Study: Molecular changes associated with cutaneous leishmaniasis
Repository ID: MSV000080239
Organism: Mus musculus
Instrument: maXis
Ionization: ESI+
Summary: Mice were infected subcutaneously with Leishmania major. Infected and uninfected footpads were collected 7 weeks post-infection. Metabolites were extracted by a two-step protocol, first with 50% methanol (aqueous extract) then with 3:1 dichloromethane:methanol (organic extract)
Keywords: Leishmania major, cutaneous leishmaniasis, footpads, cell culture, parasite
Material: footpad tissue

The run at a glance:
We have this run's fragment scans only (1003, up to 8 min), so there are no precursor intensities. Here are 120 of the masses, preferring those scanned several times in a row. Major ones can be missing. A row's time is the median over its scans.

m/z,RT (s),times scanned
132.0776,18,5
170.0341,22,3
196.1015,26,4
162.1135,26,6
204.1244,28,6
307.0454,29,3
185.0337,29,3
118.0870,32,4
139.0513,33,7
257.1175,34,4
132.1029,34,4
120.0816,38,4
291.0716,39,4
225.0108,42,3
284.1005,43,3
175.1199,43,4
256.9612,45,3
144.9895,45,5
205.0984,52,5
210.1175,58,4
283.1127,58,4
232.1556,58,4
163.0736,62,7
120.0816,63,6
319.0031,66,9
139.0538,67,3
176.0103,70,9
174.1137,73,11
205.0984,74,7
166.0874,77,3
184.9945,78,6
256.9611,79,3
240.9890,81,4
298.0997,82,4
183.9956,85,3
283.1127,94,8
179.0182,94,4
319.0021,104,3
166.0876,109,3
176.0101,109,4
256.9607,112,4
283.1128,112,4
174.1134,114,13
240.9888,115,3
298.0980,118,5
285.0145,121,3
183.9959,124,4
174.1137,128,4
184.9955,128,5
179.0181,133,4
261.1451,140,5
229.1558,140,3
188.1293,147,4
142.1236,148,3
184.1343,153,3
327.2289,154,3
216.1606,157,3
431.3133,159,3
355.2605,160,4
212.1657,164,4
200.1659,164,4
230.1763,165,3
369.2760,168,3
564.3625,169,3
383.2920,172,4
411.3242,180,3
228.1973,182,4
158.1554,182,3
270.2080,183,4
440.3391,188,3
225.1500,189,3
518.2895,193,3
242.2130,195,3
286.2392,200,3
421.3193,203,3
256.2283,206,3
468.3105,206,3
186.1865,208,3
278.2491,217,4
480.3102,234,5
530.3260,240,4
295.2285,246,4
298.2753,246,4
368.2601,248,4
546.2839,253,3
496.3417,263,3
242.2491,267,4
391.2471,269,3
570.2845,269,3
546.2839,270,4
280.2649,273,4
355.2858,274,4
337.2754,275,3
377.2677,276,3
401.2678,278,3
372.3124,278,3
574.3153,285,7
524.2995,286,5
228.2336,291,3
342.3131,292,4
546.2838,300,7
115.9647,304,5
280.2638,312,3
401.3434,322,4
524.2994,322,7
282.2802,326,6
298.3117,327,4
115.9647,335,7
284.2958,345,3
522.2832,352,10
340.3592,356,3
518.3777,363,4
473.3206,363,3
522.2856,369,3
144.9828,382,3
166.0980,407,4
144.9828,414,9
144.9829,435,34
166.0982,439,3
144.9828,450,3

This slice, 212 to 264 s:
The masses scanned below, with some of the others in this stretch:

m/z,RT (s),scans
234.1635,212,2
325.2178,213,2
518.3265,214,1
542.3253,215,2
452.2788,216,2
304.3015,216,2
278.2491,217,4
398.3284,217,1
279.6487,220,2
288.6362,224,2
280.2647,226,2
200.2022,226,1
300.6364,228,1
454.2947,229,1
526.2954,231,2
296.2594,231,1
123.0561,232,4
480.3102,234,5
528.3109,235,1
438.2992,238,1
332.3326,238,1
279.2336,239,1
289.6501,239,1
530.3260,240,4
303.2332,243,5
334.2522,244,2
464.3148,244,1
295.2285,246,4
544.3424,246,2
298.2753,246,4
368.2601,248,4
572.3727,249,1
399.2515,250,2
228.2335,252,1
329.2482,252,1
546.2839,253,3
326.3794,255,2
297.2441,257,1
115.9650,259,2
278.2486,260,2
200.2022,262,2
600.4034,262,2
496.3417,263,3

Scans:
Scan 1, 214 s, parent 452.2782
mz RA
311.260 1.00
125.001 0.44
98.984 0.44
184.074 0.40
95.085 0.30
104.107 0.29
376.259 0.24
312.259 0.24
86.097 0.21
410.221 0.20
Ion formula C21H43NO7P+; adduct and structure open. Class: Glycerophospholipids.
Annotated peaks:
  m/z 86.097 C5H12N+
  m/z 95.085 C7H11+
  m/z 98.984 H4O4P+
  m/z 104.107 C5H14NO+
  m/z 125.001 C2H6O4P+
  m/z 311.260 C19H35O3+
  m/z 376.259 C19H39NO4P+

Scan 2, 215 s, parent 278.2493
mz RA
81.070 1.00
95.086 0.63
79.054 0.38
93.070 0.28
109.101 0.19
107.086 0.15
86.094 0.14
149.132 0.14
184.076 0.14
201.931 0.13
Best ion formula, uncertain: C18H32NO+.
Annotated peaks:
  m/z 79.054 C6H7+
  m/z 81.070 C6H9+
  m/z 93.070 C7H9+
  m/z 95.086 C7H11+
  m/z 107.086 C8H11+
  m/z 109.101 C8H13+
  m/z 149.132 C11H17+

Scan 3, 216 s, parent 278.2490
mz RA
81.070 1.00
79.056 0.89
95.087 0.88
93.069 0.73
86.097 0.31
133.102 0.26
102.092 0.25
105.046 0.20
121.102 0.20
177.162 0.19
Best ion formula, uncertain: C18H32NO+.
Annotated peaks:
  m/z 79.056 C6H7+
  m/z 81.070 C6H9+
  m/z 86.097 C5H12N+
  m/z 93.069 C7H9+
  m/z 95.087 C7H11+
  m/z 102.092 C5H12NO+
  m/z 121.102 C9H13+
  m/z 133.102 C10H13+
  m/z 177.162 C13H21+

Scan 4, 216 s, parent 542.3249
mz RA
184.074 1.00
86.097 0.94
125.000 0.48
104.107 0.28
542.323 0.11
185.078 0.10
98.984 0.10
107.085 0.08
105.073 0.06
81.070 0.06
[M+H]+ of LPC 20:5, C28H48NO7P (rule-based lipid annotation).
Annotated peaks:
  m/z 81.070 C6H9+
  m/z 86.097 C5H12N+
  m/z 98.984 H4O4P+
  m/z 104.107 C5H14NO+
  m/z 107.085 C8H11+
  m/z 125.000 C2H6O4P+
  m/z 542.323 C28H49NO7P+ (precursor)

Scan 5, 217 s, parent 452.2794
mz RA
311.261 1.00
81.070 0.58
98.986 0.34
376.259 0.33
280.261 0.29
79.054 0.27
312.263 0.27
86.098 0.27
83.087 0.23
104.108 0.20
Best ion formula, uncertain: C21H43NO7P+.
Annotated peaks:
  m/z 79.054 C6H7+
  m/z 81.070 C6H9+
  m/z 83.087 C6H11+
  m/z 86.098 C5H12N+
  m/z 104.108 C5H14NO+
  m/z 280.261 C18H34NO+
  m/z 311.261 C19H35O3+
  m/z 376.259 C19H39NO4P+

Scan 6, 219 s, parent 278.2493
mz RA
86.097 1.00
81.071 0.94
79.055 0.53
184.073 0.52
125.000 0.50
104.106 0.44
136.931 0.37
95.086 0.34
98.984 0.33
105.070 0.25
Small ions: 104.106 C5H14NO+, 86.097 C5H12N+, 81.071 C6H9+, 79.055 C6H7+. Often a marker: 104.106 (choline); isomers are possible. Ranked ion formulas (unconfirmed): C18H32NO+, score 0.37.

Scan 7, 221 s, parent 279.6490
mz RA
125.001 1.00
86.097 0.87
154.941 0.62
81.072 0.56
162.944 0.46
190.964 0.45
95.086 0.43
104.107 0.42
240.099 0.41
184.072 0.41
Unassigned.

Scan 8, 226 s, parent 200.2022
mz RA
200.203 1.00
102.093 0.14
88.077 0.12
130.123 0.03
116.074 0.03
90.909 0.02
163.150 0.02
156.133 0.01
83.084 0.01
Likely formula C12H25NO ([M+H]+, ion C12H26NO+).
Annotated peaks:
  m/z 83.084 C6H11+
  m/z 88.077 C4H10NO+
  m/z 102.093 C5H12NO+
  m/z 130.123 C7H16NO+
  m/z 200.203 C12H26NO+ (precursor)

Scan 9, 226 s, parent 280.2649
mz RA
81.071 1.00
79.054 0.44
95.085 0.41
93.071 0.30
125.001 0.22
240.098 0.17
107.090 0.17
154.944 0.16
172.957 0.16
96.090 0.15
Tentatively the lipid FA 18:2 amide (C18H33NO, [M+H]+).
Annotated peaks:
  m/z 79.054 C6H7+
  m/z 81.071 C6H9+
  m/z 93.071 C7H9+
  m/z 95.085 C7H11+

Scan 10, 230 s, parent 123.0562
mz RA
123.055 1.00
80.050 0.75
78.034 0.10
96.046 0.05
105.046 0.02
Likely Nicotinamide, NC(=O)c1cccnc1 (C6H6N2O, [M+H]+). Class: Pyridines and derivatives.
Annotated peaks:
  m/z 78.034 C5H4N+
  m/z 80.050 C5H6N+
  m/z 96.046 C5H6NO+
  m/z 123.055 C6H7N2O+ (precursor)
Structure candidates for C6H6N2O [M+H]+, most likely first:
  Nicotinamide, NC(=O)c1cccnc1: 0.89
  something else: 0.11

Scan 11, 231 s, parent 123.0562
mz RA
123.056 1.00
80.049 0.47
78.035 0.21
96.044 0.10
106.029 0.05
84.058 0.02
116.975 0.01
Likely Nicotinamide, NC(=O)c1cccnc1 (C6H6N2O, [M+H]+).
Annotated peaks:
  m/z 78.035 C5H4N+
  m/z 80.049 C5H6N+
  m/z 96.044 C5H6NO+
  m/z 106.029 C6H4NO+
  m/z 123.056 C6H7N2O+ (precursor)
Structure candidates for C6H6N2O [M+H]+, most likely first:
  Nicotinamide, NC(=O)c1cccnc1: 0.90
  something else: 0.10

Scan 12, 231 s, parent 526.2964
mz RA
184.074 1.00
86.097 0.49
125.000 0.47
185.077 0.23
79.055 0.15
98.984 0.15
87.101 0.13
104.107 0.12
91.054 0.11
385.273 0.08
Best ion formula, uncertain: C27H45NO7P+.
Annotated peaks:
  m/z 79.055 C6H7+
  m/z 86.097 C5H12N+
  m/z 91.054 C7H7+
  m/z 98.984 H4O4P+
  m/z 104.107 C5H14NO+
  m/z 125.000 C2H6O4P+
  m/z 184.074 C5H15NO4P+
  m/z 385.273 C25H37O3+

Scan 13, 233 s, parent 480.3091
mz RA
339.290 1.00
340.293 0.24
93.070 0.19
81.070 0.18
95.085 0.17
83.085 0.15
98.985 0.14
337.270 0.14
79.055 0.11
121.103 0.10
Ion formula C23H47NO7P+; adduct and structure open.
Annotated peaks:
  m/z 79.055 C6H7+
  m/z 81.070 C6H9+
  m/z 83.085 C6H11+
  m/z 93.070 C7H9+
  m/z 95.085 C7H11+
  m/z 98.985 H4O4P+
  m/z 121.103 C9H13+
  m/z 339.290 C21H39O3+

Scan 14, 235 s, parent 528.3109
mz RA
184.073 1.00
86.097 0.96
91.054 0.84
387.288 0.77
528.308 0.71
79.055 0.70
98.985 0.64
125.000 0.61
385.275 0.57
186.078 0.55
Precursor ion composition C27H47NO7P+; no structure assigned.
Annotated peaks:
  m/z 79.055 C6H7+
  m/z 86.097 C5H12N+
  m/z 91.054 C7H7+
  m/z 98.985 H4O4P+
  m/z 125.000 C2H6O4P+
  m/z 184.073 C5H15NO4P+
  m/z 186.078 C8H12NO4+
  m/z 387.288 C25H39O3+
  m/z 528.308 C27H47NO7P+ (precursor)

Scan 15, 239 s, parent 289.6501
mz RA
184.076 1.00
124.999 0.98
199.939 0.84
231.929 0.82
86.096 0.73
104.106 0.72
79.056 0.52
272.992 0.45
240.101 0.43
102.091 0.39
Small ions: 86.096 C5H12N+, 79.056 C6H7+.

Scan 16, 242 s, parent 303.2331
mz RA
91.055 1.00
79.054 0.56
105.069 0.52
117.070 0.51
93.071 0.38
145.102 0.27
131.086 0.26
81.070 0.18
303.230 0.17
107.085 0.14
Ion formula C20H31O2+; adduct and structure open.
Annotated peaks:
  m/z 79.054 C6H7+
  m/z 81.070 C6H9+
  m/z 91.055 C7H7+
  m/z 93.071 C7H9+
  m/z 105.069 C8H9+
  m/z 107.085 C8H11+
  m/z 117.070 C9H9+
  m/z 131.086 C10H11+
  m/z 145.102 C11H13+
  m/z 303.230 C20H31O2+ (precursor)

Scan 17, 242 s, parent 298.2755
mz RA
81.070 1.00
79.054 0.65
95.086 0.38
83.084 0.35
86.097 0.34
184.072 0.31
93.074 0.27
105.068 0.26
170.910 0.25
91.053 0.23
Small ions: 86.097 C5H12N+, 83.084 C6H11+. Ranked ion formulas (unconfirmed): C18H36NO2+, score 0.34. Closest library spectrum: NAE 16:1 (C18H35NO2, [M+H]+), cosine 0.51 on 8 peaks; too weak to name it.

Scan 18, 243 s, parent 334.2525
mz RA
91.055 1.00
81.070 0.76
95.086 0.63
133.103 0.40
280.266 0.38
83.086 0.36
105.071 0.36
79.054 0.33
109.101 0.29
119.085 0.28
Small ions: 83.086 C6H11+.

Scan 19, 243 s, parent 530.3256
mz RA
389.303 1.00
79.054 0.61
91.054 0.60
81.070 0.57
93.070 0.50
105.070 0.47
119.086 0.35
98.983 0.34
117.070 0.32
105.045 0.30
Ion formula C27H49NO7P+; adduct and structure open.
Annotated peaks:
  m/z 79.054 C6H7+
  m/z 81.070 C6H9+
  m/z 91.054 C7H7+
  m/z 93.070 C7H9+
  m/z 98.983 H4O4P+
  m/z 105.070 C8H9+
  m/z 117.070 C9H9+
  m/z 119.086 C9H11+
  m/z 389.303 C25H41O3+

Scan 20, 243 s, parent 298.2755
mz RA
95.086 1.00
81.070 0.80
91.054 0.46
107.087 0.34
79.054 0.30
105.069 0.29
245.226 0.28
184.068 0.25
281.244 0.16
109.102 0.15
Likely formula C18H32O2 ([M+NH4]+, ion C18H36NO2+).
Annotated peaks:
  m/z 79.054 C6H7+
  m/z 81.070 C6H9+
  m/z 91.054 C7H7+
  m/z 95.086 C7H11+
  m/z 105.069 C8H9+
  m/z 107.087 C8H11+
  m/z 109.102 C8H13+
  m/z 245.226 C18H29+

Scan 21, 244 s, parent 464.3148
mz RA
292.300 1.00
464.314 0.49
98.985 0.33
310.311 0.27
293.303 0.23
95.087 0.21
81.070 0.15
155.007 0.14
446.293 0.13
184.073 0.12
C23H46NO6P, [M+H]+: LPE O-18:2 or an isomer (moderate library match). Double-bond position and branching are not determined.
Annotated peaks:
  m/z 81.070 C6H9+
  m/z 95.087 C7H11+
  m/z 98.985 H4O4P+
  m/z 292.300 C20H38N+
  m/z 310.311 C20H40NO+
  m/z 464.314 C23H47NO6P+ (precursor)

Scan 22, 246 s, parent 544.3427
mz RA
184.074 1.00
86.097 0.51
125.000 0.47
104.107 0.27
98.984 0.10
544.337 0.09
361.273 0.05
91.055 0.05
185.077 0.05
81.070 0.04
Best ion formula, uncertain: C26H52NNaO7P+. Another ion of the same compound would help confirm this.
Annotated peaks:
  m/z 86.097 C5H12N+
  m/z 91.055 C7H7+
  m/z 104.107 C5H14NO+
  m/z 544.337 C26H52NNaO7P+ (precursor)

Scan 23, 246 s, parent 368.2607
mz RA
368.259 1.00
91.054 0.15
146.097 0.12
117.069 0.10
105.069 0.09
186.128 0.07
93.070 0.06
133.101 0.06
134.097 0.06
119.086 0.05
Best ion formula, uncertain: C24H34NO2+. Another ion of the same compound would help confirm this.
Annotated peaks:
  m/z 91.054 C7H7+
  m/z 93.070 C7H9+
  m/z 105.069 C8H9+
  m/z 117.069 C9H9+
  m/z 119.086 C9H11+
  m/z 133.101 C10H13+
  m/z 134.097 C9H12N+
  m/z 146.097 C10H12N+
  m/z 186.128 C13H16N+
  m/z 368.259 C24H34NO2+ (precursor)

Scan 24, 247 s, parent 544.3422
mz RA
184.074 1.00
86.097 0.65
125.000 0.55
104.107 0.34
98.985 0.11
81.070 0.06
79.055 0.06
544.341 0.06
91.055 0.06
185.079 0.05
Lipid: LPC 20:4 (C28H50NO7P, [M+H]+).
Annotated peaks:
  m/z 79.055 C6H7+
  m/z 81.070 C6H9+
  m/z 86.097 C5H12N+
  m/z 91.055 C7H7+
  m/z 98.985 H4O4P+
  m/z 104.107 C5H14NO+
  m/z 125.000 C2H6O4P+
  m/z 184.074 C5H15NO4P+
  m/z 544.341 C28H51NO7P+ (precursor)

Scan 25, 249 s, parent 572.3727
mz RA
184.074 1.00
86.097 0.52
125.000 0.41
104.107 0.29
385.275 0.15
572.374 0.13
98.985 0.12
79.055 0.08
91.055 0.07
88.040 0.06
Best ion formula, uncertain: C28H56NNaO7P+. Another ion of the same compound would help confirm this.
Annotated peaks:
  m/z 79.055 C6H7+
  m/z 86.097 C5H12N+
  m/z 88.040 C3H6NO2+
  m/z 91.055 C7H7+
  m/z 104.107 C5H14NO+
  m/z 572.374 C28H56NNaO7P+ (precursor)

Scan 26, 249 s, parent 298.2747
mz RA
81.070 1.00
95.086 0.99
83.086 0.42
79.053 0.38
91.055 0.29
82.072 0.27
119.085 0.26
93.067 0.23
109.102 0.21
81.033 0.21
Ion formula C18H36NO2+; adduct and structure open.
Annotated peaks:
  m/z 79.053 C6H7+
  m/z 81.033 C5H5O+
  m/z 81.070 C6H9+
  m/z 83.086 C6H11+
  m/z 91.055 C7H7+
  m/z 95.086 C7H11+
  m/z 109.102 C8H13+
  m/z 119.085 C9H11+

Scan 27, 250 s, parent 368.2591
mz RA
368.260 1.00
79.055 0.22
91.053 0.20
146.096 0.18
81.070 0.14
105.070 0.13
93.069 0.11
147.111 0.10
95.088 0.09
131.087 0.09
Best ion formula, uncertain: C24H34NO2+. Another ion of the same compound would help confirm this.
Annotated peaks:
  m/z 79.055 C6H7+
  m/z 81.070 C6H9+
  m/z 91.053 C7H7+
  m/z 93.069 C7H9+
  m/z 105.070 C8H9+
  m/z 131.087 C10H11+
  m/z 146.096 C10H12N+
  m/z 368.260 C24H34NO2+ (precursor)

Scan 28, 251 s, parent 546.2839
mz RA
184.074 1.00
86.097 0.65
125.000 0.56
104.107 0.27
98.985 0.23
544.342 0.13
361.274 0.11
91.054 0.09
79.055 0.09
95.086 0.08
Small ions: 104.107 C5H14NO+, 95.086 C7H11+, 86.097 C5H12N+. Often a marker: 104.107 (choline); isomers are possible. Ranked ion formulas (unconfirmed): C26H45NO9P+, score 0.14.

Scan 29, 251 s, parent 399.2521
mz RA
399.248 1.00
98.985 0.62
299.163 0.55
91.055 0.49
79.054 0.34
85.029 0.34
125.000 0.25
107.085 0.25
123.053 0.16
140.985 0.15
[M+H]+ of C18H39O7P; best candidate, uncertain: Tri(butoxyethyl)phosphate, CCCCOCCOP(=O)(OCCOCCCC)OCCOCCCC.
Annotated peaks:
  m/z 79.054 C6H7+
  m/z 85.029 C4H5O2+
  m/z 91.055 C7H7+
  m/z 98.985 H4O4P+
  m/z 107.085 C8H11+
  m/z 125.000 C2H6O4P+
  m/z 299.163 C12H28O6P+
  m/z 399.248 C18H40O7P+ (precursor)
Structure candidates for C18H39O7P [M+H]+, most likely first:
  Tri(butoxyethyl)phosphate, CCCCOCCOP(=O)(OCCOCCCC)OCCOCCCC: 0.65
  something else: 0.35

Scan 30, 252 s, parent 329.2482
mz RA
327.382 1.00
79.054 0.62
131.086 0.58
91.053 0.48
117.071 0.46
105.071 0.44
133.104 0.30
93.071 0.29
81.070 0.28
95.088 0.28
Ion formula C22H33O2+; adduct and structure open.
Annotated peaks:
  m/z 79.054 C6H7+
  m/z 81.070 C6H9+
  m/z 91.053 C7H7+
  m/z 93.071 C7H9+
  m/z 105.071 C8H9+
  m/z 117.071 C9H9+
  m/z 131.086 C10H11+

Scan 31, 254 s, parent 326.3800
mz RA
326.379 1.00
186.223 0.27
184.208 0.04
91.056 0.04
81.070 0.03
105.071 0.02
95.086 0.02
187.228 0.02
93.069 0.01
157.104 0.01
[M]+ of C22H48N; a weak lead is Didecyl-dimethylammonium, CCCCCCCCCC[N+](C)(C)CCCCCCCCCC or something close to it.
Annotated peaks:
  m/z 184.208 C12H26N+
  m/z 186.223 C12H28N+
  m/z 326.379 C22H48N+ (precursor)

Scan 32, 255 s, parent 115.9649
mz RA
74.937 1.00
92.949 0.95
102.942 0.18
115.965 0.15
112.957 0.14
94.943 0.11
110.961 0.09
Reads as inorganic or metal-containing ion.

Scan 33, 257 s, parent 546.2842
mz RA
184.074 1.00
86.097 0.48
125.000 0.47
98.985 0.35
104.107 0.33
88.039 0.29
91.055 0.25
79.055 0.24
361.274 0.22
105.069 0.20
Small ions: 104.107 C5H14NO+, 88.039 C3H6NO2+, 86.097 C5H12N+. Often a marker: 104.107 (choline); isomers are possible. Ranked ion formulas (unconfirmed): C26H45NO9P+, score 0.24.

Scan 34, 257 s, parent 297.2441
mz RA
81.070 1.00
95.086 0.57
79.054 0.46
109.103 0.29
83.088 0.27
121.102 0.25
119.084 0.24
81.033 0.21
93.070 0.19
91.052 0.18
Ion formula C18H33O3+; adduct and structure open.
Annotated peaks:
  m/z 79.054 C6H7+
  m/z 81.033 C5H5O+
  m/z 81.070 C6H9+
  m/z 93.070 C7H9+
  m/z 95.086 C7H11+
  m/z 109.103 C8H13+
  m/z 121.102 C9H13+

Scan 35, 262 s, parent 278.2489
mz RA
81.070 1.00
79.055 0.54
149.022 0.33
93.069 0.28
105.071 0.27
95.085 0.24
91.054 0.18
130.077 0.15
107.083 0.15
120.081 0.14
Best ion formula, uncertain: C18H32NO+.
Annotated peaks:
  m/z 79.055 C6H7+
  m/z 81.070 C6H9+
  m/z 91.054 C7H7+
  m/z 93.069 C7H9+
  m/z 95.085 C7H11+
  m/z 105.071 C8H9+
  m/z 120.081 C8H10N+

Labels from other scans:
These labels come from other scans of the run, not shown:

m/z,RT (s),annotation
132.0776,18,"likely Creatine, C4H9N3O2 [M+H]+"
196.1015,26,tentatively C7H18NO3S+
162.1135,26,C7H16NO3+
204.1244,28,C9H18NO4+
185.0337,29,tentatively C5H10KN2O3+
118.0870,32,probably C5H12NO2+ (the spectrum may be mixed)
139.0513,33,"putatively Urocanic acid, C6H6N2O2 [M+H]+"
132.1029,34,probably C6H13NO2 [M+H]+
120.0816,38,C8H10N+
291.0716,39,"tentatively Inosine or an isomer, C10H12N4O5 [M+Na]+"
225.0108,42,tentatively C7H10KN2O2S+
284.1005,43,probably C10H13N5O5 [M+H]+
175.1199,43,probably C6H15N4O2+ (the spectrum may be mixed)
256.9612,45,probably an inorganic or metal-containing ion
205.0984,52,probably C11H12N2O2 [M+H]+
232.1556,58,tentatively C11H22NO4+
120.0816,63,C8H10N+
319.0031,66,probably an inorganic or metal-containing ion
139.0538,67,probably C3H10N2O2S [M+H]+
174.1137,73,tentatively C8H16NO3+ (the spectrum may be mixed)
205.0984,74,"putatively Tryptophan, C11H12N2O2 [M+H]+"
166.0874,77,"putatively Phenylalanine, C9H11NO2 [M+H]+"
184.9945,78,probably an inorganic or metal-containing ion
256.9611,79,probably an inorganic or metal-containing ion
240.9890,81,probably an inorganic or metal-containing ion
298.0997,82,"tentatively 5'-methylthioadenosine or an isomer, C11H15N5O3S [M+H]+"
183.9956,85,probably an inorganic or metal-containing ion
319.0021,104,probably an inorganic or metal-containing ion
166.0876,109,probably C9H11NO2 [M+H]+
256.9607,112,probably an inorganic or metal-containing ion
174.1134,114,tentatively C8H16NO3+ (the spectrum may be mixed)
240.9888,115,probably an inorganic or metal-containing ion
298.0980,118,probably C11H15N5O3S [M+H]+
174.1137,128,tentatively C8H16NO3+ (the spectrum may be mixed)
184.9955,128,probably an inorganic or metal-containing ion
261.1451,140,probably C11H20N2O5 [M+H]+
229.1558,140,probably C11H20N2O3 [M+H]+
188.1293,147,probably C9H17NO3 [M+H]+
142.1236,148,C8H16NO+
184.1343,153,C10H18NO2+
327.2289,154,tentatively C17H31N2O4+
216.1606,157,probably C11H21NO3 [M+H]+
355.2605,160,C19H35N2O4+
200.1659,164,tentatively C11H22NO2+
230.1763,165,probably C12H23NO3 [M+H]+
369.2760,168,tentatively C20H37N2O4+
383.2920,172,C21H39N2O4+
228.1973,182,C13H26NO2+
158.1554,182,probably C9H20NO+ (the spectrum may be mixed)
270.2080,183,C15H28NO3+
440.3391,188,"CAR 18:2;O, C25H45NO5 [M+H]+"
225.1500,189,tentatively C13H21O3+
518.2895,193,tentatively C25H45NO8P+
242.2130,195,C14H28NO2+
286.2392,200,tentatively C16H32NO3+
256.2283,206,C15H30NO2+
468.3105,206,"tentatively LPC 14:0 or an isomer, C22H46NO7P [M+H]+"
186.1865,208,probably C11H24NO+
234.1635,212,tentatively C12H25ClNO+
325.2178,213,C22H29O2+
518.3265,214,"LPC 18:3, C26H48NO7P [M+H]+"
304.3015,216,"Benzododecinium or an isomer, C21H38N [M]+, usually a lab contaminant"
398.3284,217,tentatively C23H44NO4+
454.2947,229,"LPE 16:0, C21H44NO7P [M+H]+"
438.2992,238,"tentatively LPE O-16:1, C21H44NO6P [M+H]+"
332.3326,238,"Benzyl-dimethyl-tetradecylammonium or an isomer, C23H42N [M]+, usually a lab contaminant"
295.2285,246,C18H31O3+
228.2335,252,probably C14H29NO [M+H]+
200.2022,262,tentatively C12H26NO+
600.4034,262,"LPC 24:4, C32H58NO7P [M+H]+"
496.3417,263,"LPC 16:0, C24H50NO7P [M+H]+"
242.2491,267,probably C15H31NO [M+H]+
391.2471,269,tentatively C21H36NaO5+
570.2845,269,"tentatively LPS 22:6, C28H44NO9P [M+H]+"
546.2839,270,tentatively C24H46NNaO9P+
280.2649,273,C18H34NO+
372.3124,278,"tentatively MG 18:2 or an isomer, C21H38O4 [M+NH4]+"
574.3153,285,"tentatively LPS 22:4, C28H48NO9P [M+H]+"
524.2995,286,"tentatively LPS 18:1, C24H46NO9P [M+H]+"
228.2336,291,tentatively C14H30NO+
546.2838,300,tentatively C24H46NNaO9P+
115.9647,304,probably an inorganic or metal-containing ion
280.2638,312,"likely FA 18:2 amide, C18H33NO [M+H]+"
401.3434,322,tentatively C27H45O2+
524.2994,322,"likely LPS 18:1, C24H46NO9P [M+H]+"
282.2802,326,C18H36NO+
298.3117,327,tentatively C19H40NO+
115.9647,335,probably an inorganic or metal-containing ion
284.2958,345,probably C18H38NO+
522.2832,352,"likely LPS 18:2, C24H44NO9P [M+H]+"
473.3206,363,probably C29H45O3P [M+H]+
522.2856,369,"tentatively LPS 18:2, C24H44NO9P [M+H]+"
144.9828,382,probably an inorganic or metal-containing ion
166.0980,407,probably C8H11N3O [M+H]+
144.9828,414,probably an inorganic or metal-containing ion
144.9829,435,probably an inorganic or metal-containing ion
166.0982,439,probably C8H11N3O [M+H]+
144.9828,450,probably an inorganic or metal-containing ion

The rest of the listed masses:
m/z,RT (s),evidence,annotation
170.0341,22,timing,probably [M+K]+ of the molecule that gives 132.0776 (likely Creatine)
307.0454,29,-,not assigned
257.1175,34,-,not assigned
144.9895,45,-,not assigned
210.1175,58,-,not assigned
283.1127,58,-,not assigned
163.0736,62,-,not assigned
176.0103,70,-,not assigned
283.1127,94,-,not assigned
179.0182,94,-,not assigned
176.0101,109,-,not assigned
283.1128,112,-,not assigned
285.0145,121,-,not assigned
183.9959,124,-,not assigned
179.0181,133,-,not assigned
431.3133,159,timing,probably [2M+H]+ of the molecule that gives 216.1606 (C11H21NO3)
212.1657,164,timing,probably [M+H-H2O]+ of the molecule that gives 230.1763 (C12H23NO3)
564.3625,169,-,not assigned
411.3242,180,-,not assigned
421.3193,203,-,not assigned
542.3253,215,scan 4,"LPC 20:5, C28H48NO7P [M+H]+"
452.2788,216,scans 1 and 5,C21H43NO7P+
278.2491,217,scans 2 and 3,tentatively C18H32NO+
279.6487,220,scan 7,not assigned
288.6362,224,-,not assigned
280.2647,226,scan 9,"tentatively FA 18:2 amide, C18H33NO [M+H]+"
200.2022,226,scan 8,probably C12H25NO [M+H]+
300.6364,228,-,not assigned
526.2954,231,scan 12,tentatively C27H45NO7P+
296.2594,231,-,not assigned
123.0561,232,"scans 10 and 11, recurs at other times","likely Nicotinamide, C6H6N2O [M+H]+ (perhaps background, or a peak's tail)"
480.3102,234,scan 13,C23H47NO7P+
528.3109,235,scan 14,C27H47NO7P+
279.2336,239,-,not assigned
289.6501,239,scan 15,not assigned
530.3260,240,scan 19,C27H49NO7P+
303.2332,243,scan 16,C20H31O2+
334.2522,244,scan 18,not assigned
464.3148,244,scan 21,"tentatively LPE O-18:2 or an isomer, C23H46NO6P [M+H]+"
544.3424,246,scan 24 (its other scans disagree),"LPC 20:4, C28H50NO7P [M+H]+"
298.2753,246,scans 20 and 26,probably C18H32O2 [M+NH4]+
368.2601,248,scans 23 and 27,tentatively C24H34NO2+
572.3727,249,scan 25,tentatively C28H56NNaO7P+
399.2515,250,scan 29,"tentatively Tri(butoxyethyl)phosphate, C18H39O7P [M+H]+, usually a lab contaminant"
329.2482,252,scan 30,C22H33O2+
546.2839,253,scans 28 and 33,not assigned
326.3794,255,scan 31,"tentatively Didecyl-dimethylammonium or an isomer, C22H48N [M]+, usually a lab contaminant"
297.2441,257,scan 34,C18H33O3+
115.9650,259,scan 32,probably an inorganic or metal-containing ion
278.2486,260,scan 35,tentatively C18H32NO+
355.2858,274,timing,probably [M+H]+ of the molecule that gives 372.3124 (tentatively MG 18:2 or an isomer)
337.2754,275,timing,probably [M+H-H2O]+ of the molecule that gives 372.3124 (tentatively MG 18:2 or an isomer)
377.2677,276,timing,probably [M+Na]+ of the molecule that gives 372.3124 (tentatively MG 18:2 or an isomer)
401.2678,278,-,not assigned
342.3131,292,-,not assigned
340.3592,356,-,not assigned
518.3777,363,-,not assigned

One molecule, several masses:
- At 18 s, 2 masses probably come from one molecule, likely Creatine (C4H9N3O2): 132.0776 [M+H]+ and 170.0341 [M+K]+.
- At 157 s, 2 masses probably come from one molecule, C11H21NO3: 216.1606 [M+H]+ and 431.3133 [2M+H]+.
- At 165 s, 2 masses probably come from one molecule, C12H23NO3: 230.1763 [M+H]+ and 212.1657 [M+H-H2O]+.
- At 278 s, 4 masses probably come from one molecule, tentatively MG 18:2 or an isomer (C21H38O4): 372.3124 [M+NH4]+, 355.2858 [M+H]+, 377.2677 [M+Na]+ and 337.2754 [M+H-H2O]+.